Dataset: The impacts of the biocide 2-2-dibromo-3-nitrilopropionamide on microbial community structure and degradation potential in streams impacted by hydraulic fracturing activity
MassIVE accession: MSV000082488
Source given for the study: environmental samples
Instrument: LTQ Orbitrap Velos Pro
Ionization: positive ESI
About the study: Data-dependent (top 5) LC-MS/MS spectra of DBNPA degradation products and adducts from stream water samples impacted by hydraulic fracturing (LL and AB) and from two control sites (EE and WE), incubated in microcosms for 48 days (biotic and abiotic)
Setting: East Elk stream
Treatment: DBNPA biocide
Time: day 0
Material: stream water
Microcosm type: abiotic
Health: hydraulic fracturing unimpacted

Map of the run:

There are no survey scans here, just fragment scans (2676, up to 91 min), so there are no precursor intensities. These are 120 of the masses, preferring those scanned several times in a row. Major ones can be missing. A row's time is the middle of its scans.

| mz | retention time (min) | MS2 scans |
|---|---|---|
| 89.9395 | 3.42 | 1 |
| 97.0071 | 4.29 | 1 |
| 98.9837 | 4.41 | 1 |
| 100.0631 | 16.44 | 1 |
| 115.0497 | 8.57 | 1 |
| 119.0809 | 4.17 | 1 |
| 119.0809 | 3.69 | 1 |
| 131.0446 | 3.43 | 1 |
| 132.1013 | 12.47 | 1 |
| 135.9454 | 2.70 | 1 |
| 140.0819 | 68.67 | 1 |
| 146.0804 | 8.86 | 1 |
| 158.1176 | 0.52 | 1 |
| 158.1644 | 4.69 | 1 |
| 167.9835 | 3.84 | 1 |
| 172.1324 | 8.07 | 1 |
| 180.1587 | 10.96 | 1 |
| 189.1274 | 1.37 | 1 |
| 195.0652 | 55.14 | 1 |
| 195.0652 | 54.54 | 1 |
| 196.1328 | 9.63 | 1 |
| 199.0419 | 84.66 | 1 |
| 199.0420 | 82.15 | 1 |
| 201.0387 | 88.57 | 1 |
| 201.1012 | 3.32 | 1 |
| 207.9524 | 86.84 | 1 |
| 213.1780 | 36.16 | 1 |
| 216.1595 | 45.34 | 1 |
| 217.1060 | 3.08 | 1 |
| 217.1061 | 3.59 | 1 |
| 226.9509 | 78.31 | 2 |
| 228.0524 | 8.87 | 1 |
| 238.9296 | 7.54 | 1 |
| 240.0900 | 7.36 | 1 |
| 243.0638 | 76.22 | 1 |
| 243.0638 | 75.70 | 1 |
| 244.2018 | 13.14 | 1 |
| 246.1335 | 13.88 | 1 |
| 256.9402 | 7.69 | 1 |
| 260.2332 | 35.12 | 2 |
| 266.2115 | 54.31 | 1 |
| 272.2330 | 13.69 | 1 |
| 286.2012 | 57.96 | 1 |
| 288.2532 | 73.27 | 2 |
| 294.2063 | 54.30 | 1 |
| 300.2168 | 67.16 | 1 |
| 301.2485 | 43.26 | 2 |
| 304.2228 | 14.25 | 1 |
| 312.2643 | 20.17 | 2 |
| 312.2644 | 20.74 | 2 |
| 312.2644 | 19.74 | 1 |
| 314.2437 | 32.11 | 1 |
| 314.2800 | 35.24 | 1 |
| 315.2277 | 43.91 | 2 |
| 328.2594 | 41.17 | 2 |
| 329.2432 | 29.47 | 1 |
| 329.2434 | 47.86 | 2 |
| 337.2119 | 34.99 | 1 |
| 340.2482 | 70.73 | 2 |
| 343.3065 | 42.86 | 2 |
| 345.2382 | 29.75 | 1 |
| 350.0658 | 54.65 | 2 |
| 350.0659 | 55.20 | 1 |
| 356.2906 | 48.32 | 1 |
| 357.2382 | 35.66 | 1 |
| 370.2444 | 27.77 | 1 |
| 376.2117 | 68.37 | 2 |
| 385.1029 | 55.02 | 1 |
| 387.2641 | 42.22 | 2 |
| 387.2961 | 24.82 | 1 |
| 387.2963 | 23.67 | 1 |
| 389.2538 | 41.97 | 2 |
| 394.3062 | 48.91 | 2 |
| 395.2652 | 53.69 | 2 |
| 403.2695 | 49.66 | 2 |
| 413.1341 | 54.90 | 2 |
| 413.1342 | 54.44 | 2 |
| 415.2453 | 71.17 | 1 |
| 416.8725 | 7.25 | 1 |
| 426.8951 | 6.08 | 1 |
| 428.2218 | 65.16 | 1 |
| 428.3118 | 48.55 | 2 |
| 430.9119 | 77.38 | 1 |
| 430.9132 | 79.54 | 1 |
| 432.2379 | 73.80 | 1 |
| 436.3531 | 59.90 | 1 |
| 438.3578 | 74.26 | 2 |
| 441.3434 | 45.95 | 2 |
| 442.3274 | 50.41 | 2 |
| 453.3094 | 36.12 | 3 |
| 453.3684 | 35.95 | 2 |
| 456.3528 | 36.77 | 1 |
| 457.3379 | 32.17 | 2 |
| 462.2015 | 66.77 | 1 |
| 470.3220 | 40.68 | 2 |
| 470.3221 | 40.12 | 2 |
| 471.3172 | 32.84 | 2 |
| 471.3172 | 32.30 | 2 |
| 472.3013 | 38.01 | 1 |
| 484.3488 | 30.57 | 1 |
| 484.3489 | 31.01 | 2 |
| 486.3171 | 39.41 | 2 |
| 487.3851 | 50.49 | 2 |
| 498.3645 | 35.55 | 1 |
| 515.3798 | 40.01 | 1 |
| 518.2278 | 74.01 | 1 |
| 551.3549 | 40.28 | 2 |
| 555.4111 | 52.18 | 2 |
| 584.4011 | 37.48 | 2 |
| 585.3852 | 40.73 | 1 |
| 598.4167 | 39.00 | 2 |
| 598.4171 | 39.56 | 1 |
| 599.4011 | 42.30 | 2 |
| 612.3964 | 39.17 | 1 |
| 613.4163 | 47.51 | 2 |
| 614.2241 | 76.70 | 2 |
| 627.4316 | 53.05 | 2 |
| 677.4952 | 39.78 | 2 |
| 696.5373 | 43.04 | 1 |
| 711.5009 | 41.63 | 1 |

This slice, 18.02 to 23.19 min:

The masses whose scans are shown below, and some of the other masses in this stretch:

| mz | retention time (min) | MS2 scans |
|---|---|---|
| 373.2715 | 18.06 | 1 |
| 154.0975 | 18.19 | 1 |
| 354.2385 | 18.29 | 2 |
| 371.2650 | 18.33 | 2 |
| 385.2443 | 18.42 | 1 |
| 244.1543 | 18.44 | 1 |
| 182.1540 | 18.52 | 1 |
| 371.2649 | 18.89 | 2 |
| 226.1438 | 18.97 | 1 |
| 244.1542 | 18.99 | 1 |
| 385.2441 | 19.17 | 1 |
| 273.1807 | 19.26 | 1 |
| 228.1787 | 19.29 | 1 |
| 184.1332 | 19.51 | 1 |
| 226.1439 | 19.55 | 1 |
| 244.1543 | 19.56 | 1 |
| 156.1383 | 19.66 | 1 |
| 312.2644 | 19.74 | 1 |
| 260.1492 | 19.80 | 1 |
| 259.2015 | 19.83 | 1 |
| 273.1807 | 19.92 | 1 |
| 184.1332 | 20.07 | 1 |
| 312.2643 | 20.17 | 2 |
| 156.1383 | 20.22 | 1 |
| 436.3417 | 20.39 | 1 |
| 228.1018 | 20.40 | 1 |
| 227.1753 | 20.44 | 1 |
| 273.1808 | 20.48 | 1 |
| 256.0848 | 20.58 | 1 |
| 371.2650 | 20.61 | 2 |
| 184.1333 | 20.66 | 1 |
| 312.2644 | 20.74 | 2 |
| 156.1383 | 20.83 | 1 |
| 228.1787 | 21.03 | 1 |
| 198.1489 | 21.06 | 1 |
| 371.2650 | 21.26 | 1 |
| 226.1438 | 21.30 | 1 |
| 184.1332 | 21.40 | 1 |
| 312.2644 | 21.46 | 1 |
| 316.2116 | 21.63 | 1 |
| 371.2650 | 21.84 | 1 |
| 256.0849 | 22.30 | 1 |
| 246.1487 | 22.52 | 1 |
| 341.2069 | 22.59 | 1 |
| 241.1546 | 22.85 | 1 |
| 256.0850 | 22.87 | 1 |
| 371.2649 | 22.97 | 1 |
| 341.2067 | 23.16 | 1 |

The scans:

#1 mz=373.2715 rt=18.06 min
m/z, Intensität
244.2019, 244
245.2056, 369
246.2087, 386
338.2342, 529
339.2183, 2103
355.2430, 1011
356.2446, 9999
Ion formula probably C18H35N4O4+. What was isolated is the M+2 isotope of that ion.

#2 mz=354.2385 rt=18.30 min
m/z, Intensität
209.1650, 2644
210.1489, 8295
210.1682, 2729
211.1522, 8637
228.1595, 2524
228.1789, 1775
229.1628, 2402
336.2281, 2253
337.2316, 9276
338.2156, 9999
Ion C18H32N3O4+, likely [M+H]+ of C18H31N3O4; structure open.

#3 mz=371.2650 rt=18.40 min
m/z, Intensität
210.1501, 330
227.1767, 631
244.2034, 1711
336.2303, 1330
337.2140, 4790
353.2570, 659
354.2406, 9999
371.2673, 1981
Tentatively N'-[6-[(6-amino-6-oxohexanoyl)amino]hexyl]hexanediamide, NC(=O)CCCCC(=O)NCCCCCCNC(=O)CCCCC(N)=O or a related isomer (C18H34N4O4, [M+H]+). Confidence 0.50.
Peak assignments: 371.2673 = C18H35N4O4+ (precursor) | 354.2406 = C18H32N3O4+ (loss of NH3) | 353.2570 = C18H33N4O3+ (loss of H2O) | 336.2303 = C18H30N3O3+ (loss of H2O + NH3) | 227.1767 = C12H23N2O2+
Possible structures for C18H34N4O4 [M+H]+ (probability): N'-[6-[(6-amino-6-oxohexanoyl)amino]hexyl]hexanediamide, NC(=O)CCCCC(=O)NCCCCCCNC(=O)CCCCC(N)=O (0.23) | not listed (0.77)

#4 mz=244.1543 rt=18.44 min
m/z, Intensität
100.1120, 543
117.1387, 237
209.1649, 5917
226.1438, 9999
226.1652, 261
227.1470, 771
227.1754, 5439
Ion formula probably C12H22NO4+. Some main peaks are unassigned, so the spectrum may be mixed.

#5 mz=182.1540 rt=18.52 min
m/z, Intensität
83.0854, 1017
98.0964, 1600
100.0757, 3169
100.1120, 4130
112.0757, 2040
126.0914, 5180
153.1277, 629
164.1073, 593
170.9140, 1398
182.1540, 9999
Ion C11H20NO+, likely [M+H]+ of C11H19NO; structure open. Confidence 0.88.
Peak assignments: 182.1540 = C11H20NO+ (precursor) | 153.1277 = C10H17O+ (loss of CH3N) | 126.0914 = C7H12NO+ (loss of C4H8) | 112.0757 = C6H10NO+ (loss of C5H10) | 100.1120 = C6H14N+ (loss of C5H6O) | 100.0757 = C5H10NO+ (loss of C6H10) | 98.0964 = C6H12N+ (loss of C5H8O) | 83.0854 = C6H11+ (loss of C5H9NO)

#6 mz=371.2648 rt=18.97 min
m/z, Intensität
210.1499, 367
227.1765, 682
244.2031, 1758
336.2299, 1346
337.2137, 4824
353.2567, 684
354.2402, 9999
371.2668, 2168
Tentatively N'-[6-[(6-amino-6-oxohexanoyl)amino]hexyl]hexanediamide, NC(=O)CCCCC(=O)NCCCCCCNC(=O)CCCCC(N)=O or a related isomer (C18H34N4O4, [M+H]+). Confidence 0.50.
Peak assignments: 371.2668 = C18H35N4O4+ (precursor) | 354.2402 = C18H32N3O4+ (loss of NH3) | 353.2567 = C18H33N4O3+ (loss of H2O) | 336.2299 = C18H30N3O3+ (loss of H2O + NH3) | 227.1765 = C12H23N2O2+
Possible structures for C18H34N4O4 [M+H]+ (probability): N'-[6-[(6-amino-6-oxohexanoyl)amino]hexyl]hexanediamide, NC(=O)CCCCC(=O)NCCCCCCNC(=O)CCCCC(N)=O (0.23) | not listed (0.77)

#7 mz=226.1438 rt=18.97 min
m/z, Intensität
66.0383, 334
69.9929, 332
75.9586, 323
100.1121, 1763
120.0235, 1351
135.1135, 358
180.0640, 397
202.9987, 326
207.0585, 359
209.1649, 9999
Ion formula probably C12H20NO3+. Another ion of the same compound would help confirm this. Some main peaks are unassigned, so the spectrum may be mixed.

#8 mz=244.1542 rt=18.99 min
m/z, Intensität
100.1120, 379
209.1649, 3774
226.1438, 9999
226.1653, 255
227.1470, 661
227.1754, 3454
Ion formula probably C12H22NO4+. Confidence 0.74.
Peak assignments: 226.1438 = C12H20NO3+ (loss of H2O)

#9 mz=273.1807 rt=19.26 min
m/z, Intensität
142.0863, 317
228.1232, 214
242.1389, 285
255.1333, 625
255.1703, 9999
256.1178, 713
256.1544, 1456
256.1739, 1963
Ion C13H25N2O4+, likely [M+H]+ of C13H24N2O4; structure open. Confidence 0.90.
Peak assignments: 256.1544 = C13H22NO4+ (loss of NH3) | 255.1703 = C13H23N2O3+ (loss of H2O)

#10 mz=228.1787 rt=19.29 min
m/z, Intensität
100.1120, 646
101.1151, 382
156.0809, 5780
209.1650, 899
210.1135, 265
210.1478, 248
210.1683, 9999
Ion formula probably C12H23N2O2+. What was isolated is the M+1 isotope of that ion.

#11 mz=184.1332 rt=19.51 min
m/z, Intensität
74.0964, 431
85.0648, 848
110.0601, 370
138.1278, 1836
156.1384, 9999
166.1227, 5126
Ion C10H18NO2+, likely [M+H]+ of C10H17NO2; structure open. Confidence 0.76.
Peak assignments: 166.1227 = C10H16NO+ (loss of H2O) | 156.1384 = C9H18NO+ (loss of CO) | 138.1278 = C9H16N+ (loss of CH2O2) | 85.0648 = C5H9O+ (loss of C5H9NO) | 74.0964 = C4H12N+

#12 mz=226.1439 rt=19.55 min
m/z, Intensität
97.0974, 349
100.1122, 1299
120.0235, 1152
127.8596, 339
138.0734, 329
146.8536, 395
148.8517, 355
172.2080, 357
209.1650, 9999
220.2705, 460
Ion formula probably C12H20NO3+. Another ion of the same compound would help confirm this. Some main peaks are unassigned, so the spectrum may be mixed.

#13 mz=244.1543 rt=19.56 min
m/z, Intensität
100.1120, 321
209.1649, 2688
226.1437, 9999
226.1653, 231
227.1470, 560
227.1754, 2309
Ion formula probably C12H22NO4+. Confidence 0.74.
Peak assignments: 226.1437 = C12H20NO3+ (loss of H2O)

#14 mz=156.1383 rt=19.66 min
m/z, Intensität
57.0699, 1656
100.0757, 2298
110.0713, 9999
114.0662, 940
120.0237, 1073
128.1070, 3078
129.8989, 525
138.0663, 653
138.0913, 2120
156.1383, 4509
Ion formula probably C9H18NO+. This spectrum alone may not be enough to confirm it.

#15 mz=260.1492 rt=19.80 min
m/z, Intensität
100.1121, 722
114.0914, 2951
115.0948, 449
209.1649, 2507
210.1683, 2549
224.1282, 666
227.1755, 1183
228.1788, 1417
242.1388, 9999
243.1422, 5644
Ion C12H22NO5+, likely [M+H]+ of C12H21NO5; structure open. Some main peaks are unassigned, so the spectrum may be mixed.

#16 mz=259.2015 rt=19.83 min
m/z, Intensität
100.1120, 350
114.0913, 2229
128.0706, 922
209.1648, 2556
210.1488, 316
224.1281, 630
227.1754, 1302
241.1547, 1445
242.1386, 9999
Ion formula probably C13H27N2O3+. This spectrum alone may not be enough to confirm it. Some main peaks are unassigned, so the spectrum may be mixed.

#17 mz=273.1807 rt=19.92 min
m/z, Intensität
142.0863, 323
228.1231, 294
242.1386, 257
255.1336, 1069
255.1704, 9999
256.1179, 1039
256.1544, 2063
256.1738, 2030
Ion C13H25N2O4+, likely [M+H]+ of C13H24N2O4; structure open. Confidence 0.90.
Peak assignments: 256.1544 = C13H22NO4+ (loss of NH3) | 255.1704 = C13H23N2O3+ (loss of H2O)

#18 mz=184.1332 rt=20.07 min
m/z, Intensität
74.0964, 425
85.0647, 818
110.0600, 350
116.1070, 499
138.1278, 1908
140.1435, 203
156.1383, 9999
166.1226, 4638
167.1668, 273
Ion C10H18NO2+, likely [M+H]+ of C10H17NO2; structure open. Confidence 0.76.
Peak assignments: 166.1226 = C10H16NO+ (loss of H2O) | 156.1383 = C9H18NO+ (loss of CO) | 138.1278 = C9H16N+ (loss of CH2O2) | 116.1070 = C6H14NO+ (loss of C4H4O) | 85.0647 = C5H9O+ (loss of C5H9NO) | 74.0964 = C4H12N+

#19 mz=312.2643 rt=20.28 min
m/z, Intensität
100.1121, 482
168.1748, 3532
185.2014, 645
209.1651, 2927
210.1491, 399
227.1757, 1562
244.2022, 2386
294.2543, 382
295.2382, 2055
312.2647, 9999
Ion C17H34N3O2+, likely [M+H]+ of C17H33N3O2; structure open. Confidence 0.88.
Peak assignments: 312.2647 = C17H34N3O2+ (precursor) | 295.2382 = C17H31N2O2+ (loss of NH3) | 294.2543 = C17H32N3O+ (loss of H2O) | 244.2022 = C12H26N3O2+ (loss of C5H8) | 227.1757 = C12H23N2O2+ (loss of C5H11N) | 210.1491 = C12H20NO2+ | 209.1651 = C12H21N2O+ | 185.2014 = C11H25N2+ | 168.1748 = C11H22N+ | 100.1121 = C6H14N+

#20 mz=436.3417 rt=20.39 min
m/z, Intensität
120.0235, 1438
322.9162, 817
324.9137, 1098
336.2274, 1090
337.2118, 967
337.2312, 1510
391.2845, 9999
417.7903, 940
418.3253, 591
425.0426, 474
Ion formula probably C26H46NO4+. Confidence 0.69.
Peak assignments: 391.2845 = C24H39O4+ (loss of C2H7N) | 336.2274 = C20H32O4+•

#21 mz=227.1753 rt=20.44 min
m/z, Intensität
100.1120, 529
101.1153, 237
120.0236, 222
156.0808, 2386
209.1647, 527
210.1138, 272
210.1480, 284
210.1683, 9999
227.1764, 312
Ion formula probably C12H23N2O2+. Another ion of the same compound would help confirm this. Some main peaks are unassigned, so the spectrum may be mixed.

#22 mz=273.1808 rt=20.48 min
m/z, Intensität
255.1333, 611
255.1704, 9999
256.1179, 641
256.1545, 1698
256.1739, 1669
Ion C13H25N2O4+, likely [M+H]+ of C13H24N2O4; structure open. Confidence 0.90.
Peak assignments: 256.1545 = C13H22NO4+ (loss of NH3) | 255.1704 = C13H23N2O3+ (loss of H2O)

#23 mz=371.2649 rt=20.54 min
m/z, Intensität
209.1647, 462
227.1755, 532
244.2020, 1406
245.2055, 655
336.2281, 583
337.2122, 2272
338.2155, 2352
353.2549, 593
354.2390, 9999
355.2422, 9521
Ion C18H35N4O4+, likely [M+H]+ of C18H34N4O4; structure open. Some main peaks are unassigned, so the spectrum may be mixed.

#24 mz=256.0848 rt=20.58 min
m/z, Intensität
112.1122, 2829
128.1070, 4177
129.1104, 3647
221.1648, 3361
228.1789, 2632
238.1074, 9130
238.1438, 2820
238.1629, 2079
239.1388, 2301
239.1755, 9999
Fragments with one fitting formula: 112.1122 C7H14N+. No confident formula. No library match.

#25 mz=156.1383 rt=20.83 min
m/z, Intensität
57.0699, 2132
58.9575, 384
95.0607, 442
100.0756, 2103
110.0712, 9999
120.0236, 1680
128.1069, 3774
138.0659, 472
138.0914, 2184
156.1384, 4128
Neutral losses: C2H4 to 128.1069, C4H8 to 100.0756. Fragments with one fitting formula: 57.0699 C4H9+. No confident formula. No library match.

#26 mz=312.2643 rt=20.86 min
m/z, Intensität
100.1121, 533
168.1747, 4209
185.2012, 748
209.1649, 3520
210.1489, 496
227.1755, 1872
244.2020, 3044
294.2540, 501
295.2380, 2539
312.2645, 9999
Ion C17H34N3O2+, likely [M+H]+ of C17H33N3O2; structure open. Confidence 0.88.
Peak assignments: 312.2645 = C17H34N3O2+ (precursor) | 295.2380 = C17H31N2O2+ (loss of NH3) | 294.2540 = C17H32N3O+ (loss of H2O) | 244.2020 = C12H26N3O2+ (loss of C5H8) | 227.1755 = C12H23N2O2+ (loss of C5H11N) | 210.1489 = C12H20NO2+ | 209.1649 = C12H21N2O+ | 185.2012 = C11H25N2+ | 168.1747 = C11H22N+ | 100.1121 = C6H14N+

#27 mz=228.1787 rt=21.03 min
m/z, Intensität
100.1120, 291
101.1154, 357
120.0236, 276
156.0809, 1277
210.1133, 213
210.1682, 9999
Neutral losses: H2O to 210.1682. No confident formula. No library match.

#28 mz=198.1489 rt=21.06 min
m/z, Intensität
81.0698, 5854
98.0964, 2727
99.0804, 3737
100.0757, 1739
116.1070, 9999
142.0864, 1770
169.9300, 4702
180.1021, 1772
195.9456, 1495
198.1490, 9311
Ion C11H20NO2+, likely [M+H]+ of C11H19NO2; structure open. Confidence 0.90.
Peak assignments: 198.1490 = C11H20NO2+ (precursor) | 142.0864 = C7H12NO2+ (loss of C4H8) | 116.1070 = C6H14NO+ (loss of C5H6O) | 100.0757 = C5H10NO+ (loss of C6H10O) | 99.0804 = C6H11O+ (loss of C5H9NO) | 98.0964 = C6H12N+ | 81.0698 = C6H9+
Possible structures for C11H19NO2 [M+H]+ (probability): C=CCCC(=O)NCCCCCC=O (in silico) (0.13) | N-(3-hydroxy-2,2-dimethylcyclobutyl)-3-methylbut-2-enamide, CC(C)=CC(=O)NC1CC(O)C1(C)C (0.09) | N-(4-hydroxycyclohexyl)-3-methylbut-2-enamide, CC(C)=CC(=O)NC1CCC(O)CC1 (0.03) | not listed (0.75)

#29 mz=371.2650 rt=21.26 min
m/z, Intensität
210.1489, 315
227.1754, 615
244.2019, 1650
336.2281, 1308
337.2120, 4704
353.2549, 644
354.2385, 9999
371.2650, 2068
Tentatively N'-[6-[(6-amino-6-oxohexanoyl)amino]hexyl]hexanediamide, NC(=O)CCCCC(=O)NCCCCCCNC(=O)CCCCC(N)=O or a related isomer (C18H34N4O4, [M+H]+). Confidence 0.50.
Peak assignments: 371.2650 = C18H35N4O4+ (precursor) | 354.2385 = C18H32N3O4+ (loss of NH3) | 353.2549 = C18H33N4O3+ (loss of H2O) | 336.2281 = C18H30N3O3+ (loss of H2O + NH3) | 244.2019 = C12H26N3O2+ | 227.1754 = C12H23N2O2+
Possible structures for C18H34N4O4 [M+H]+ (probability): N'-[6-[(6-amino-6-oxohexanoyl)amino]hexyl]hexanediamide, NC(=O)CCCCC(=O)NCCCCCCNC(=O)CCCCC(N)=O (0.23) | not listed (0.77)

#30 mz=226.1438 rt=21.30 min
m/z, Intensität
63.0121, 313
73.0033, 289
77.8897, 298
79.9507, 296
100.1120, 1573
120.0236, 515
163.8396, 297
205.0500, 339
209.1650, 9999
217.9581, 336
Ion formula probably C12H20NO3+. This scan alone may not settle the call. Some main peaks are unassigned, so the spectrum may be mixed.

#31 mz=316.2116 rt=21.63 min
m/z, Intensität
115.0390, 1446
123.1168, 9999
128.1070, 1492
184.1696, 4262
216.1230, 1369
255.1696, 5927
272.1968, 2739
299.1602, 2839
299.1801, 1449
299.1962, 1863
Tentatively COC(=O)CCC(=O)OCCN1C(C)(C)CC(O)CC1(C)C or a related isomer (C16H29NO5, [M+H]+). Confidence 0.51. Likely class: Fatty Acyls.
Peak assignments: 216.1230 = C10H18NO4+ | 184.1696 = C11H22NO+ | 128.1070 = C7H14NO+ | 123.1168 = C9H15+ | 115.0390 = C5H7O3+
Possible structures for C16H29NO5 [M+H]+ (probability): COC(=O)CCC(=O)OCCN1C(C)(C)CC(O)CC1(C)C (0.19) | C=C(CC(=O)OC)OOCCN1C(C)(C)CC(O)CC1(C)C (0.03) | not listed (0.78)

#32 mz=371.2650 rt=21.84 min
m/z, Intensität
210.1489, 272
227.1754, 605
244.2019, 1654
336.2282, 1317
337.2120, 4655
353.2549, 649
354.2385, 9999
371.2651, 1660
Tentatively N'-[6-[(6-amino-6-oxohexanoyl)amino]hexyl]hexanediamide, NC(=O)CCCCC(=O)NCCCCCCNC(=O)CCCCC(N)=O or a related isomer (C18H34N4O4, [M+H]+). Confidence 0.50.
Peak assignments: 371.2651 = C18H35N4O4+ (precursor) | 354.2385 = C18H32N3O4+ (loss of NH3) | 353.2549 = C18H33N4O3+ (loss of H2O) | 336.2282 = C18H30N3O3+ (loss of H2O + NH3) | 244.2019 = C12H26N3O2+ | 227.1754 = C12H23N2O2+
Possible structures for C18H34N4O4 [M+H]+ (probability): N'-[6-[(6-amino-6-oxohexanoyl)amino]hexyl]hexanediamide, NC(=O)CCCCC(=O)NCCCCCCNC(=O)CCCCC(N)=O (0.23) | not listed (0.77)

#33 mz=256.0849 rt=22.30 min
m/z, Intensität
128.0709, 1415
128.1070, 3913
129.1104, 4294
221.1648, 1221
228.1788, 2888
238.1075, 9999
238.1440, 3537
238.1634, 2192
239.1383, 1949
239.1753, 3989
No confident formula. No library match.

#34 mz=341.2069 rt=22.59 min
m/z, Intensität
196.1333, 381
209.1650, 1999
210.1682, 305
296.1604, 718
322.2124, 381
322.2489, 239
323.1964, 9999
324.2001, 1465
Neutral losses: H2O to 323.1964, C5H8O4 to 209.1650. Tentative formulas, best first: C17H29N2O5+ 0.89. Top candidate: [M+H]+ of C17H28N2O5. If C17H29N2O5+: assigned ions: 323.1964 C17H27N2O4+, 209.1650 C12H21N2O+. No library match.

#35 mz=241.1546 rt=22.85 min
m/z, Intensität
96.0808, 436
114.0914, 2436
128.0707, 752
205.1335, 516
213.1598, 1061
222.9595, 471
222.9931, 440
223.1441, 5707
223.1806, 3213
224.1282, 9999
Ion C12H21N2O3+, likely [M+H]+ of C12H20N2O3; structure open. Confidence 0.86.
Peak assignments: 224.1282 = C12H18NO3+ (loss of NH3) | 223.1441 = C12H19N2O2+ (loss of H2O) | 213.1598 = C11H21N2O2+ (loss of CO) | 205.1335 = C12H17N2O+ (loss of 2 H2O) | 128.0707 = C6H10NO2+ | 114.0914 = C6H12NO+ | 96.0808 = C6H10N+

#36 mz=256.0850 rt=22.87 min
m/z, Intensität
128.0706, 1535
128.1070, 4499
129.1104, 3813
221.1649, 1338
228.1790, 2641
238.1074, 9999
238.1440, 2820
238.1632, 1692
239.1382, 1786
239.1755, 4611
No confident formula. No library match.

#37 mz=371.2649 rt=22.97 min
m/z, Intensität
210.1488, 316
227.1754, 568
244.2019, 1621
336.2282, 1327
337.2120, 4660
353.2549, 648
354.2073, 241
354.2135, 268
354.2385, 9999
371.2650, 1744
Tentatively N'-[6-[(6-amino-6-oxohexanoyl)amino]hexyl]hexanediamide, NC(=O)CCCCC(=O)NCCCCCCNC(=O)CCCCC(N)=O or a related isomer (C18H34N4O4, [M+H]+). Confidence 0.50.
Peak assignments: 371.2650 = C18H35N4O4+ (precursor) | 354.2385 = C18H32N3O4+ (loss of NH3) | 353.2549 = C18H33N4O3+ (loss of H2O) | 336.2282 = C18H30N3O3+ (loss of H2O + NH3) | 244.2019 = C12H26N3O2+ | 227.1754 = C12H23N2O2+
Possible structures for C18H34N4O4 [M+H]+ (probability): N'-[6-[(6-amino-6-oxohexanoyl)amino]hexyl]hexanediamide, NC(=O)CCCCC(=O)NCCCCCCNC(=O)CCCCC(N)=O (0.23) | not listed (0.77)

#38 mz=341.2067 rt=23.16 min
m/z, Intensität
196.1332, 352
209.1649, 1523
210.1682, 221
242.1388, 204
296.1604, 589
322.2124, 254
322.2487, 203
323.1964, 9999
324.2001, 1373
Best formula C17H28N2O5 as [M+H]+; not identified further.
Peak assignments: 323.1964 = C17H27N2O4+ (loss of H2O) | 209.1649 = C12H21N2O+

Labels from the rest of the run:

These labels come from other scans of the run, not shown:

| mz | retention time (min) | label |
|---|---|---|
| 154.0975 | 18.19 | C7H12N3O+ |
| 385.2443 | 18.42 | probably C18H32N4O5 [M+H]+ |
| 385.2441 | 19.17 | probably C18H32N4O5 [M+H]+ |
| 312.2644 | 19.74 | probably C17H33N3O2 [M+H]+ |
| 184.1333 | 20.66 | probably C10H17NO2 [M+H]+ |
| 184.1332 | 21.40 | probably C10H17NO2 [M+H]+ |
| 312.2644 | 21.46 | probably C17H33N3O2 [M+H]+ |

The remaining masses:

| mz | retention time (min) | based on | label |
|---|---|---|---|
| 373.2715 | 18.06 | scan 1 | perhaps an isotope peak of C18H35N4O4+ |
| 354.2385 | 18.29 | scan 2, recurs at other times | probably C18H31N3O4 [M+H]+ (perhaps background, or a peak's tail) |
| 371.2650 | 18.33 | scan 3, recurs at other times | tentatively N'-[6-[(6-amino-6-oxohexanoyl)amino]hexyl]hexanediamide or an isomer, C18H34N4O4 [M+H]+, usually a lab contaminant (perhaps background, or a peak's tail) |
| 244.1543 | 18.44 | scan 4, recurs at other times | tentatively C12H22NO4+ (the spectrum may be mixed) (perhaps background, or a peak's tail) |
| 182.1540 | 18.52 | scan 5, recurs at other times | probably C11H19NO [M+H]+ (perhaps background, or a peak's tail) |
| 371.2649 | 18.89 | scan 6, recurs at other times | tentatively N'-[6-[(6-amino-6-oxohexanoyl)amino]hexyl]hexanediamide or an isomer, C18H34N4O4 [M+H]+, usually a lab contaminant (perhaps background, or a peak's tail) |
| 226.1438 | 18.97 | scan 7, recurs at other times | tentatively C12H20NO3+ (the spectrum may be mixed) (perhaps background, or a peak's tail) |
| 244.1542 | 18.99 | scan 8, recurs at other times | tentatively C12H22NO4+ (perhaps background, or a peak's tail) |
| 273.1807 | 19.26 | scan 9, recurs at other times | probably C13H24N2O4 [M+H]+ (perhaps background, or a peak's tail) |
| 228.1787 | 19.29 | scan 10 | perhaps an isotope peak of C12H23N2O2+ |
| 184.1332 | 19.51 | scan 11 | probably C10H17NO2 [M+H]+ |
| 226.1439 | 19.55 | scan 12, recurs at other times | tentatively C12H20NO3+ (the spectrum may be mixed) (perhaps background, or a peak's tail) |
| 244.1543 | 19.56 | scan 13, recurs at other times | tentatively C12H22NO4+ (perhaps background, or a peak's tail) |
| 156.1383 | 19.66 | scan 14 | tentatively C9H18NO+ |
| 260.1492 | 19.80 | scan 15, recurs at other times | probably C12H21NO5 [M+H]+ (the spectrum may be mixed) (perhaps background, or a peak's tail) |
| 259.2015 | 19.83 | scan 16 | tentatively C13H27N2O3+ (the spectrum may be mixed) |
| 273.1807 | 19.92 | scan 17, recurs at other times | probably C13H24N2O4 [M+H]+ (perhaps background, or a peak's tail) |
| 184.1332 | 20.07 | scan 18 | probably C10H17NO2 [M+H]+ |
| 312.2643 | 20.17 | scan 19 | probably C17H33N3O2 [M+H]+ |
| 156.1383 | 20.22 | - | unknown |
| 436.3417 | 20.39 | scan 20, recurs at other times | tentatively C26H46NO4+ (perhaps background, or a peak's tail) |
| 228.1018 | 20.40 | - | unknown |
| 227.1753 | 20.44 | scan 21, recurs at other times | tentatively C12H23N2O2+ (the spectrum may be mixed) (perhaps background, or a peak's tail) |
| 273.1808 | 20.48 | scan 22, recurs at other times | probably C13H24N2O4 [M+H]+ (perhaps background, or a peak's tail) |
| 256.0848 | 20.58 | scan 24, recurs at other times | unknown (perhaps background, or a peak's tail) |
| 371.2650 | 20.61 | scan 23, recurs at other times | probably C18H34N4O4 [M+H]+ (the spectrum may be mixed) (perhaps background, or a peak's tail) |
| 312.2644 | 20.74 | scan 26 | probably C17H33N3O2 [M+H]+ |
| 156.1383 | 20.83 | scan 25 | unknown |
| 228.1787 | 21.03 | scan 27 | unknown |
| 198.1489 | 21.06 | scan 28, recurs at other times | probably C11H19NO2 [M+H]+ (perhaps background, or a peak's tail) |
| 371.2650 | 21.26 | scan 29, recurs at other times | tentatively N'-[6-[(6-amino-6-oxohexanoyl)amino]hexyl]hexanediamide or an isomer, C18H34N4O4 [M+H]+, usually a lab contaminant (perhaps background, or a peak's tail) |
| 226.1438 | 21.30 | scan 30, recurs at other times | tentatively C12H20NO3+ (the spectrum may be mixed) (perhaps background, or a peak's tail) |
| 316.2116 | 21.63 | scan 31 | tentatively COC(=O)CCC(=O)OCCN1C(C)(C)CC(O)CC1(C)C or an isomer, C16H29NO5 [M+H]+, usually a lab contaminant |
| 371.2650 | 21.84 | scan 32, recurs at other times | tentatively N'-[6-[(6-amino-6-oxohexanoyl)amino]hexyl]hexanediamide or an isomer, C18H34N4O4 [M+H]+, usually a lab contaminant (perhaps background, or a peak's tail) |
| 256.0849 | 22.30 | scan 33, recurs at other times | unknown (perhaps background, or a peak's tail) |
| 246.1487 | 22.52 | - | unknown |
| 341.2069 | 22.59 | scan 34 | unknown |
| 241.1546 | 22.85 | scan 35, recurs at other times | probably C12H20N2O3 [M+H]+ (perhaps background, or a peak's tail) |
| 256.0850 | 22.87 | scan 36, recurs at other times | unknown (perhaps background, or a peak's tail) |
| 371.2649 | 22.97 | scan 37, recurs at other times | tentatively N'-[6-[(6-amino-6-oxohexanoyl)amino]hexyl]hexanediamide or an isomer, C18H34N4O4 [M+H]+, usually a lab contaminant (perhaps background, or a peak's tail) |
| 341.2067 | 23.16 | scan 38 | probably C17H28N2O5 [M+H]+ |